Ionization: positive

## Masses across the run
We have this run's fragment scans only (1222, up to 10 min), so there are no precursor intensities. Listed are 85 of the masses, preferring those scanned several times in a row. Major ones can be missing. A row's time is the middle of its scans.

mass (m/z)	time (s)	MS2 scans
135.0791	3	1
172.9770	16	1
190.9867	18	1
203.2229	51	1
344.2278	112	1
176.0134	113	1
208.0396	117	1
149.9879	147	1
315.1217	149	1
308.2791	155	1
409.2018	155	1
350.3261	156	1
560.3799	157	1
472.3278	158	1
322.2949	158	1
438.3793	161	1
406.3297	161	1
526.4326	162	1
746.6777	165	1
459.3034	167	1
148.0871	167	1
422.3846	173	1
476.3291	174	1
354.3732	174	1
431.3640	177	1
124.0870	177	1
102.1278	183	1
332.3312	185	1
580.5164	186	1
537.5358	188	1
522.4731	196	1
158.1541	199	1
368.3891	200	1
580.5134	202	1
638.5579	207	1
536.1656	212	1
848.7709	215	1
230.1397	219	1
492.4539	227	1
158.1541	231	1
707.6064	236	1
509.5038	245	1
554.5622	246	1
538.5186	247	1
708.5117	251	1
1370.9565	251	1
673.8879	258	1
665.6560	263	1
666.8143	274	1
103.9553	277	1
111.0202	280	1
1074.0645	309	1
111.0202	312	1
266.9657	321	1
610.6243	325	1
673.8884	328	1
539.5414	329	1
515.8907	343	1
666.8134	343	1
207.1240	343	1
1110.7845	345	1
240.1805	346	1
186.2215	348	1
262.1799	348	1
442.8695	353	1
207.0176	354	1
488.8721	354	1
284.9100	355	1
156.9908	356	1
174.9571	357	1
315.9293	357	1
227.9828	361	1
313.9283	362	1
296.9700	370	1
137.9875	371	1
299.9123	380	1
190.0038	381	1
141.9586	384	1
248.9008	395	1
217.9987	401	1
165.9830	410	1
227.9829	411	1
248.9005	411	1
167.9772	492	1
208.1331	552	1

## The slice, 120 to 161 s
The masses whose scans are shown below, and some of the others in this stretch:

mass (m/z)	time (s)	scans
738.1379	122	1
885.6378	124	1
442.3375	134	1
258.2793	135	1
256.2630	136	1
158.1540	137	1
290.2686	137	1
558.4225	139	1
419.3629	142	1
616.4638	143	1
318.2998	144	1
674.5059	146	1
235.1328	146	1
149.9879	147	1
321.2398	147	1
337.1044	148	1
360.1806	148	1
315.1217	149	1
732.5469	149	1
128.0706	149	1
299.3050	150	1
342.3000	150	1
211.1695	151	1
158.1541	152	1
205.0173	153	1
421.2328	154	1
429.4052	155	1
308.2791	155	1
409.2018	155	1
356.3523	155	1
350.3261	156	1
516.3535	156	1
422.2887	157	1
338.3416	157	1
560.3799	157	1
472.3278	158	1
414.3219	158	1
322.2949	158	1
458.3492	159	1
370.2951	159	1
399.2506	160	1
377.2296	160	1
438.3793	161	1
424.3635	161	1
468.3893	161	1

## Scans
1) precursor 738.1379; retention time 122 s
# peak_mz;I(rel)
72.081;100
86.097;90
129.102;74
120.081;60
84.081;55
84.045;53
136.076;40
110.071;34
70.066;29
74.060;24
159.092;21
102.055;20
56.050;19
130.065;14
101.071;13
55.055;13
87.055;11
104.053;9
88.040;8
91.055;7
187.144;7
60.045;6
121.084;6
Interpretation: Formula only (level 4): ion C19H36N3O25S+; adduct uncertain.
Peak assignments: 187.144 = C9H19N2O2+; 159.092 = C10H11N2+; 136.076 = C8H10NO+; 130.065 = C9H8N+; 129.102 = C6H13N2O+; 120.081 = C8H10N+; 110.071 = C5H8N3+; 104.053 = C4H10NS+; 102.055 = C4H8NO2+; 101.071 = C4H9N2O+; 91.055 = C7H7+; 88.040 = C3H6NO2+; 87.055 = C3H7N2O+; 86.097 = C5H12N+; 84.081 = C5H10N+; 84.045 = C4H6NO+; 74.060 = C3H8NO+; 72.081 = C4H10N+; 70.066 = C4H8N+; 60.045 = C2H6NO+; 56.050 = C3H6N+; 55.055 = C4H7+

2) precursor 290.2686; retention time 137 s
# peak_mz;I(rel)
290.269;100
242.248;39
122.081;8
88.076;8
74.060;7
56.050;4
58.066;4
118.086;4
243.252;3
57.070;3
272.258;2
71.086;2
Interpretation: Composition C16H36NO3+; not identified further. Likely class: Organonitrogen compounds.
Peak assignments: 290.269 = C16H36NO3+ precursor; 272.258 = C16H34NO2+ loss of H2O; 242.248 = C15H32NO+ loss of CH4O2; 122.081 = C4H12NO3+; 118.086 = C5H12NO2+; 88.076 = C4H10NO+; 74.060 = C3H8NO+; 71.086 = C5H11+; 58.066 = C3H8N+; 57.070 = C4H9+; 56.050 = C3H6N+

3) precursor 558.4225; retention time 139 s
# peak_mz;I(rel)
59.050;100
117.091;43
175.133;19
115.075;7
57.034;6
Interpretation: PPG (9), CC(O)COC(C)COC(C)COC(C)COC(C)COC(C)COC(C)COC(C)COC(C)CO or a close isomer (C27H56O10, [M+NH4]+). Likely class: Organooxygen compounds.
Peak assignments: 175.133 = C9H19O3+; 117.091 = C6H13O2+; 115.075 = C6H11O2+; 59.050 = C3H7O+; 57.034 = C3H5O+
Chance of each structure for C27H56O10 [M+NH4]+: PPG (9), CC(O)COC(C)COC(C)COC(C)COC(C)COC(C)COC(C)COC(C)COC(C)CO: 49%; something else: 51%

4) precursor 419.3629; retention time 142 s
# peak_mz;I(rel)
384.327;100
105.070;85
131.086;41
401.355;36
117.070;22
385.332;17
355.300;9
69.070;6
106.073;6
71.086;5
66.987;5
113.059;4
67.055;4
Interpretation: Composition C26H47N2O2+; not identified further.
Peak assignments: 401.355 = C26H45N2O+ loss of H2O; 384.327 = C26H42NO+ loss of H2O + NH3; 355.300 = C25H39O+; 131.086 = C10H11+; 117.070 = C9H9+; 113.059 = C6H9O2+; 105.070 = C8H9+; 71.086 = C5H11+; 69.070 = C5H9+; 67.055 = C5H7+

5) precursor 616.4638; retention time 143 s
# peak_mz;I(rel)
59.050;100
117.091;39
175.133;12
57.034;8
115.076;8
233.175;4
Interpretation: PPG (10), CC(O)COC(C)COC(C)COC(C)COC(C)COC(C)COC(C)COC(C)COC(C)COC(C)CO or a close isomer (C30H62O11, [M+NH4]+). Likely class: Organooxygen compounds.
Peak assignments: 233.175 = C12H25O4+; 175.133 = C9H19O3+; 117.091 = C6H13O2+; 115.076 = C6H11O2+; 59.050 = C3H7O+; 57.034 = C3H5O+
Chance of each structure for C30H62O11 [M+NH4]+: PPG (10), CC(O)COC(C)COC(C)COC(C)COC(C)COC(C)COC(C)COC(C)COC(C)COC(C)CO: 41%; CC(O)COC(C)COC(C)COC(C)COC(C)COCC(C)OCC(C)OCC(C)OCC(C)OCC(C)O: 6%; something else: 53%

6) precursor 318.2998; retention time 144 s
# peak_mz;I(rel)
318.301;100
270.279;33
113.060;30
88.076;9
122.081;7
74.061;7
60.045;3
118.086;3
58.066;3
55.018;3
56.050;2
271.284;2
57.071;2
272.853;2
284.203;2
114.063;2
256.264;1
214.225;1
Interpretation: Composition C18H40NO3+; not identified further. Likely class: Organonitrogen compounds.
Peak assignments: 318.301 = C18H40NO3+ precursor; 270.279 = C17H36NO+ loss of CH4O2; 256.264 = C16H34NO+ loss of C2H6O2; 122.081 = C4H12NO3+; 118.086 = C5H12NO2+; 113.060 = C6H9O2+; 88.076 = C4H10NO+; 74.061 = C3H8NO+; 60.045 = C2H6NO+; 58.066 = C3H8N+; 57.071 = C4H9+; 56.050 = C3H6N+; 55.018 = C3H3O+
Chance of each structure for C18H40NO3 [M]+: CCCCCCCCCCCCCC[N+](O)(CCO)CCO (in silico): 15%; CCCCCCCCCCCCCC[N+](CO)(CO)CCO (in silico): 5%; something else: 80%

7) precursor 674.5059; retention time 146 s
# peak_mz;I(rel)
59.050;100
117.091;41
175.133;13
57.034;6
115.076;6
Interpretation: PPG (11), CC(O)COC(C)COC(C)COC(C)COC(C)COC(C)COC(C)COC(C)COC(C)COC(C)COC(C)CO or a close isomer (C33H68O12, [M+NH4]+). Likely class: Organooxygen compounds.
Peak assignments: 175.133 = C9H19O3+; 117.091 = C6H13O2+; 115.076 = C6H11O2+; 59.050 = C3H7O+; 57.034 = C3H5O+
Chance of each structure for C33H68O12 [M+NH4]+: PPG (11), CC(O)COC(C)COC(C)COC(C)COC(C)COC(C)COC(C)COC(C)COC(C)COC(C)COC(C)CO: 47%; something else: 53%

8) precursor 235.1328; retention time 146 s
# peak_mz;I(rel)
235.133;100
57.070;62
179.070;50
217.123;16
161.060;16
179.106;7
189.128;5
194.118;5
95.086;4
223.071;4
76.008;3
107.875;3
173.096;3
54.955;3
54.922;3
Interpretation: Composition C14H19O3+; not identified further.
Peak assignments: 235.133 = C14H19O3+ precursor; 217.123 = C14H17O2+ loss of H2O; 189.128 = C13H17O+ loss of CH2O2; 179.106 = C11H15O2+ loss of C3H4O; 179.070 = C10H11O3+ loss of C4H8; 173.096 = C12H13O+ loss of C2H6O2; 161.060 = C10H9O2+ loss of C4H10O; 95.086 = C7H11+; 57.070 = C4H9+

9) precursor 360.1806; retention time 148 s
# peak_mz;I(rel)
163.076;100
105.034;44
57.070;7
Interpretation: Composition C20H26NO5+; not identified further. Likely class: Benzene and substituted derivatives.
Peak assignments: 163.076 = C10H11O2+; 105.034 = C7H5O+; 57.070 = C4H9+

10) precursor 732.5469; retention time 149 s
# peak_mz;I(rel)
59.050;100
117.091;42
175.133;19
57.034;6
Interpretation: PPG (12), CC(O)COC(C)COC(C)COC(C)COC(C)COC(C)COC(C)COC(C)COC(C)COC(C)COC(C)COC(C)CO or a close isomer (C36H74O13, [M+NH4]+). Likely class: Organooxygen compounds.
Peak assignments: 175.133 = C9H19O3+; 117.091 = C6H13O2+; 59.050 = C3H7O+; 57.034 = C3H5O+
Chance of each structure for C36H74O13 [M+NH4]+: PPG (12), CC(O)COC(C)COC(C)COC(C)COC(C)COC(C)COC(C)COC(C)COC(C)COC(C)COC(C)COC(C)CO: 47%; something else: 53%

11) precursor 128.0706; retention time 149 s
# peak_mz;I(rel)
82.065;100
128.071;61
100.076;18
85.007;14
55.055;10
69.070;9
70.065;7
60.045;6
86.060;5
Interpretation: Composition C6H10NO2+; not identified further.
Peak assignments: 128.071 = C6H10NO2+ precursor; 100.076 = C5H10NO+ loss of CO; 86.060 = C4H8NO+ loss of C2H2O; 82.065 = C5H8N+ loss of CH2O2; 70.065 = C4H8N+ loss of C2H2O2; 69.070 = C5H9+ loss of CHNO2; 60.045 = C2H6NO+ loss of C4H4O; 55.055 = C4H7+ loss of C2H3NO2

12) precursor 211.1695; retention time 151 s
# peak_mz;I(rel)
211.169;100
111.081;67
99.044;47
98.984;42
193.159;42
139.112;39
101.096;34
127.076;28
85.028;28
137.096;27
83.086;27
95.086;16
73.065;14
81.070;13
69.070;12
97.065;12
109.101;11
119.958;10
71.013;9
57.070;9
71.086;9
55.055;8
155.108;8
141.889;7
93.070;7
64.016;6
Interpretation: Composition C13H23O2+; not identified further.
Peak assignments: 211.169 = C13H23O2+ precursor; 193.159 = C13H21O+ loss of H2O; 155.108 = C9H15O2+ loss of C4H8; 139.112 = C9H15O+ loss of C4H8O; 137.096 = C9H13O+ loss of C4H10O; 127.076 = C7H11O2+ loss of C6H12; 111.081 = C7H11O+; 109.101 = C8H13+; 101.096 = C6H13O+; 99.044 = C5H7O2+; 97.065 = C6H9O+; 95.086 = C7H11+; 93.070 = C7H9+; 85.028 = C4H5O2+; 83.086 = C6H11+; 81.070 = C6H9+; 73.065 = C4H9O+; 71.086 = C5H11+; 71.013 = C3H3O2+; 69.070 = C5H9+; 57.070 = C4H9+; 55.055 = C4H7+

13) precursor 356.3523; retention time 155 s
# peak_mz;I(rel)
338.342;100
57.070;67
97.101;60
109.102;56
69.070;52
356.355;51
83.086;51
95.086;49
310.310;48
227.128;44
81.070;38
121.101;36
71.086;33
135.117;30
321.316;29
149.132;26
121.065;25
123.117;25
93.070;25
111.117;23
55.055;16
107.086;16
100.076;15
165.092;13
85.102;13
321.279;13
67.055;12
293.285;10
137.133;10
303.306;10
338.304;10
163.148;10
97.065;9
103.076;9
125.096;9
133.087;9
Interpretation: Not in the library, but it fragments like FA 22:1 offset by +17.0265 = +H3N. That gives C22H46NO2+. The formula is firmer than the structure.
Peak assignments: 356.355 = C22H46NO2+ precursor; 338.342 = C22H44NO+ loss of H2O; 321.316 = C22H41O+ loss of H2O + NH3; 303.306 = C22H39+ loss of 2 H2O + NH3; 163.148 = C12H19+; 149.132 = C11H17+; 137.133 = C10H17+; 135.117 = C10H15+; 125.096 = C8H13O+; 123.117 = C9H15+; 121.101 = C9H13+; 111.117 = C8H15+; 109.102 = C8H13+; 107.086 = C8H11+; 100.076 = C5H10NO+; 97.101 = C7H13+; 97.065 = C6H9O+; 95.086 = C7H11+; 93.070 = C7H9+; 85.102 = C6H13+; 83.086 = C6H11+; 81.070 = C6H9+; 71.086 = C5H11+; 69.070 = C5H9+; 67.055 = C5H7+; 57.070 = C4H9+; 55.055 = C4H7+

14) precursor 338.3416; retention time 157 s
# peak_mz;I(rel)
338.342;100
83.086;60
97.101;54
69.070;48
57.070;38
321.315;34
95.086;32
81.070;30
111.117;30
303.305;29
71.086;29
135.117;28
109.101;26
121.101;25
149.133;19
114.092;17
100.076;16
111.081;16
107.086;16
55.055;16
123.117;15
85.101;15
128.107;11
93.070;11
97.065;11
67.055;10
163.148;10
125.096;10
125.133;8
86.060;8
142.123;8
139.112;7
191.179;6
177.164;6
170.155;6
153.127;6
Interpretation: Composition C22H44NO+; not identified further. Likely class: Fatty Acyls.
Peak assignments: 338.342 = C22H44NO+ precursor; 321.315 = C22H41O+ loss of NH3; 303.305 = C22H39+ loss of H2O + NH3; 177.164 = C13H21+; 170.155 = C10H20NO+; 163.148 = C12H19+; 153.127 = C10H17O+; 149.133 = C11H17+; 142.123 = C8H16NO+; 139.112 = C9H15O+; 135.117 = C10H15+; 128.107 = C7H14NO+; 125.133 = C9H17+; 125.096 = C8H13O+; 123.117 = C9H15+; 121.101 = C9H13+; 114.092 = C6H12NO+; 111.117 = C8H15+; 111.081 = C7H11O+; 109.101 = C8H13+; 107.086 = C8H11+; 100.076 = C5H10NO+; 97.101 = C7H13+; 97.065 = C6H9O+; 95.086 = C7H11+; 93.070 = C7H9+; 86.060 = C4H8NO+; 85.101 = C6H13+; 83.086 = C6H11+; 81.070 = C6H9+; 71.086 = C5H11+; 69.070 = C5H9+; 67.055 = C5H7+; 57.070 = C4H9+; 55.055 = C4H7+

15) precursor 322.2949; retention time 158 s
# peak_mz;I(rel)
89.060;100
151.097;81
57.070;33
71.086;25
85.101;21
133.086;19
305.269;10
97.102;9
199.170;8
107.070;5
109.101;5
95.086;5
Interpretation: Likely formula C17H36O4 ([M+NH4]+, ion C17H40NO4+). Likely class: Organooxygen compounds.
Peak assignments: 305.269 = C17H37O4+ loss of NH3; 151.097 = C6H15O4+; 109.101 = C8H13+; 107.070 = C4H11O3+; 97.102 = C7H13+; 95.086 = C7H11+; 85.101 = C6H13+; 71.086 = C5H11+; 57.070 = C4H9+
Chance of each structure for C17H36O4 [M+NH4]+: 2-[2-(2-undecoxyethoxy)ethoxy]ethanol, CCCCCCCCCCCOCCOCCOCCO: 55%; something else: 45%

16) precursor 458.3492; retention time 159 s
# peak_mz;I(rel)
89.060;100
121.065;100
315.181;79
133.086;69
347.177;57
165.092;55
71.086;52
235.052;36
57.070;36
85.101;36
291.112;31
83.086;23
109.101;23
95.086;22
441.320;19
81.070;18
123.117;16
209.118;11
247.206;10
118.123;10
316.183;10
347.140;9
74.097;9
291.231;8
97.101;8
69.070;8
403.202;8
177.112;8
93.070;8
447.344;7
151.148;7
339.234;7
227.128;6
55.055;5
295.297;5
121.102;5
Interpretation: Composition C25H48NO6+; not identified further. Likely class: Benzene and substituted derivatives.
Peak assignments: 441.320 = C25H45O6+ loss of NH3; 315.181 = C16H27O6+; 247.206 = C17H27O+; 227.128 = C12H19O4+; 209.118 = C12H17O3+; 165.092 = C10H13O2+; 151.148 = C11H19+; 123.117 = C9H15+; 121.102 = C9H13+; 121.065 = C8H9O+; 109.101 = C8H13+; 97.101 = C7H13+; 95.086 = C7H11+; 93.070 = C7H9+; 85.101 = C6H13+; 83.086 = C6H11+; 81.070 = C6H9+; 71.086 = C5H11+; 69.070 = C5H9+; 57.070 = C4H9+; 55.055 = C4H7+

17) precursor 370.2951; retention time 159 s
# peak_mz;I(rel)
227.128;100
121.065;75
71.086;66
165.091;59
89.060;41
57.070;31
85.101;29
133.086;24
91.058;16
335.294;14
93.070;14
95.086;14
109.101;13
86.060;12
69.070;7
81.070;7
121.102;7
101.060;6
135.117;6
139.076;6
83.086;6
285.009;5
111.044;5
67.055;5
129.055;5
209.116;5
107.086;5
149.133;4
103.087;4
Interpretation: Composition C21H40NO4+; not identified further. Likely class: Phenol ethers.
Peak assignments: 227.128 = C12H19O4+; 165.091 = C10H13O2+; 149.133 = C11H17+; 139.076 = C8H11O2+; 135.117 = C10H15+; 129.055 = C6H9O3+; 121.102 = C9H13+; 121.065 = C8H9O+; 111.044 = C6H7O2+; 109.101 = C8H13+; 107.086 = C8H11+; 101.060 = C5H9O2+; 95.086 = C7H11+; 93.070 = C7H9+; 85.101 = C6H13+; 83.086 = C6H11+; 81.070 = C6H9+; 71.086 = C5H11+; 69.070 = C5H9+; 67.055 = C5H7+; 57.070 = C4H9+

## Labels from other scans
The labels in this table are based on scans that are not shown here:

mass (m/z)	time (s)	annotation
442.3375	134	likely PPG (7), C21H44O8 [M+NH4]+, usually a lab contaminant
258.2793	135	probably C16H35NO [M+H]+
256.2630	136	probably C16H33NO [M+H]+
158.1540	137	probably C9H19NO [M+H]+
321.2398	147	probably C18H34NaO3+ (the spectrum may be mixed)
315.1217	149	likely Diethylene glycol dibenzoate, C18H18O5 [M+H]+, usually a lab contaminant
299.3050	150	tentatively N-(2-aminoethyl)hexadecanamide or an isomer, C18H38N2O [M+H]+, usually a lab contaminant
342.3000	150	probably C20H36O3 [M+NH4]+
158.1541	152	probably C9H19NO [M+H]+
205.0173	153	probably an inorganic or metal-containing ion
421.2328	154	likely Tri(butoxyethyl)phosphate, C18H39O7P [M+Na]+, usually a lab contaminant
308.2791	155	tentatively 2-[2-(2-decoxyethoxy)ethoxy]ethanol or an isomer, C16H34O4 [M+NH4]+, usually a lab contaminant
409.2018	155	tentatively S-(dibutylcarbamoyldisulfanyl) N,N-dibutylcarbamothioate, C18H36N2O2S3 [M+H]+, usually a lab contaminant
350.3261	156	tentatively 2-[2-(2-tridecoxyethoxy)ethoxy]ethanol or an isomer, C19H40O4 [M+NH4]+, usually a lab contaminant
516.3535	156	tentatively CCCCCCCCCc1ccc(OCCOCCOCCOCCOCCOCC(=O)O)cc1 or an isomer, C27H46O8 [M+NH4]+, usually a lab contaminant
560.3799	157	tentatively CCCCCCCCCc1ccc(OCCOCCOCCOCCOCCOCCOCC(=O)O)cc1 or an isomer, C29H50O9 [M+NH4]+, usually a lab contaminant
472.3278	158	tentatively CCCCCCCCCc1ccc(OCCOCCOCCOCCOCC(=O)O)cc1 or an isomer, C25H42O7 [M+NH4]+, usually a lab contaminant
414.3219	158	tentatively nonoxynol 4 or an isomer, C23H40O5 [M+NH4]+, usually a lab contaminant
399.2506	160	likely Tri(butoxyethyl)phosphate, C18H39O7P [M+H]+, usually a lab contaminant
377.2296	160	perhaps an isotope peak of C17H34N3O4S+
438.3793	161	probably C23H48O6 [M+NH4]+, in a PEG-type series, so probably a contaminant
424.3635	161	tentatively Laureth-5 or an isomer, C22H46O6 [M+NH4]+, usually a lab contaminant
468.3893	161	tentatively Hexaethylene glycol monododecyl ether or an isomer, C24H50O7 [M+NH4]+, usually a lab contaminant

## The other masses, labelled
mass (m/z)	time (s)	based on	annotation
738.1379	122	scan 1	C19H36N3O25S+
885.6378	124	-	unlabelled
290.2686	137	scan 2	C16H36NO3+
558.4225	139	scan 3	PPG (9) or an isomer, C27H56O10 [M+NH4]+, usually a lab contaminant
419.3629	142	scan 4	C26H47N2O2+
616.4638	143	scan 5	PPG (10) or an isomer, C30H62O11 [M+NH4]+, usually a lab contaminant
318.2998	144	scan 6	C18H40NO3+
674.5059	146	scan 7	PPG (11) or an isomer, C33H68O12 [M+NH4]+, usually a lab contaminant
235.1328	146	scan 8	C14H19O3+
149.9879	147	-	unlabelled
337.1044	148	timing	probably [M+Na]+ of the molecule that gives 315.1217 (likely Diethylene glycol dibenzoate), usually a lab contaminant
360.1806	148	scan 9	C20H26NO5+
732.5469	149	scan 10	PPG (12) or an isomer, C36H74O13 [M+NH4]+, usually a lab contaminant
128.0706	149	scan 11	C6H10NO2+
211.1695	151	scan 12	C13H23O2+
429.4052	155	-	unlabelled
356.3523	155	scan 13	C22H46NO2+
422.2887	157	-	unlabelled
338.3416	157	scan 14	C22H44NO+
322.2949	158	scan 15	probably C17H36O4 [M+NH4]+
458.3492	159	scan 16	C25H48NO6+
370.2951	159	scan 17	C21H40NO4+

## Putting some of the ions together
- At 149 s, 2 masses probably come from one molecule, likely Diethylene glycol dibenzoate (C18H18O5), usually a lab contaminant: 315.1217 [M+H]+ and 337.1044 [M+Na]+.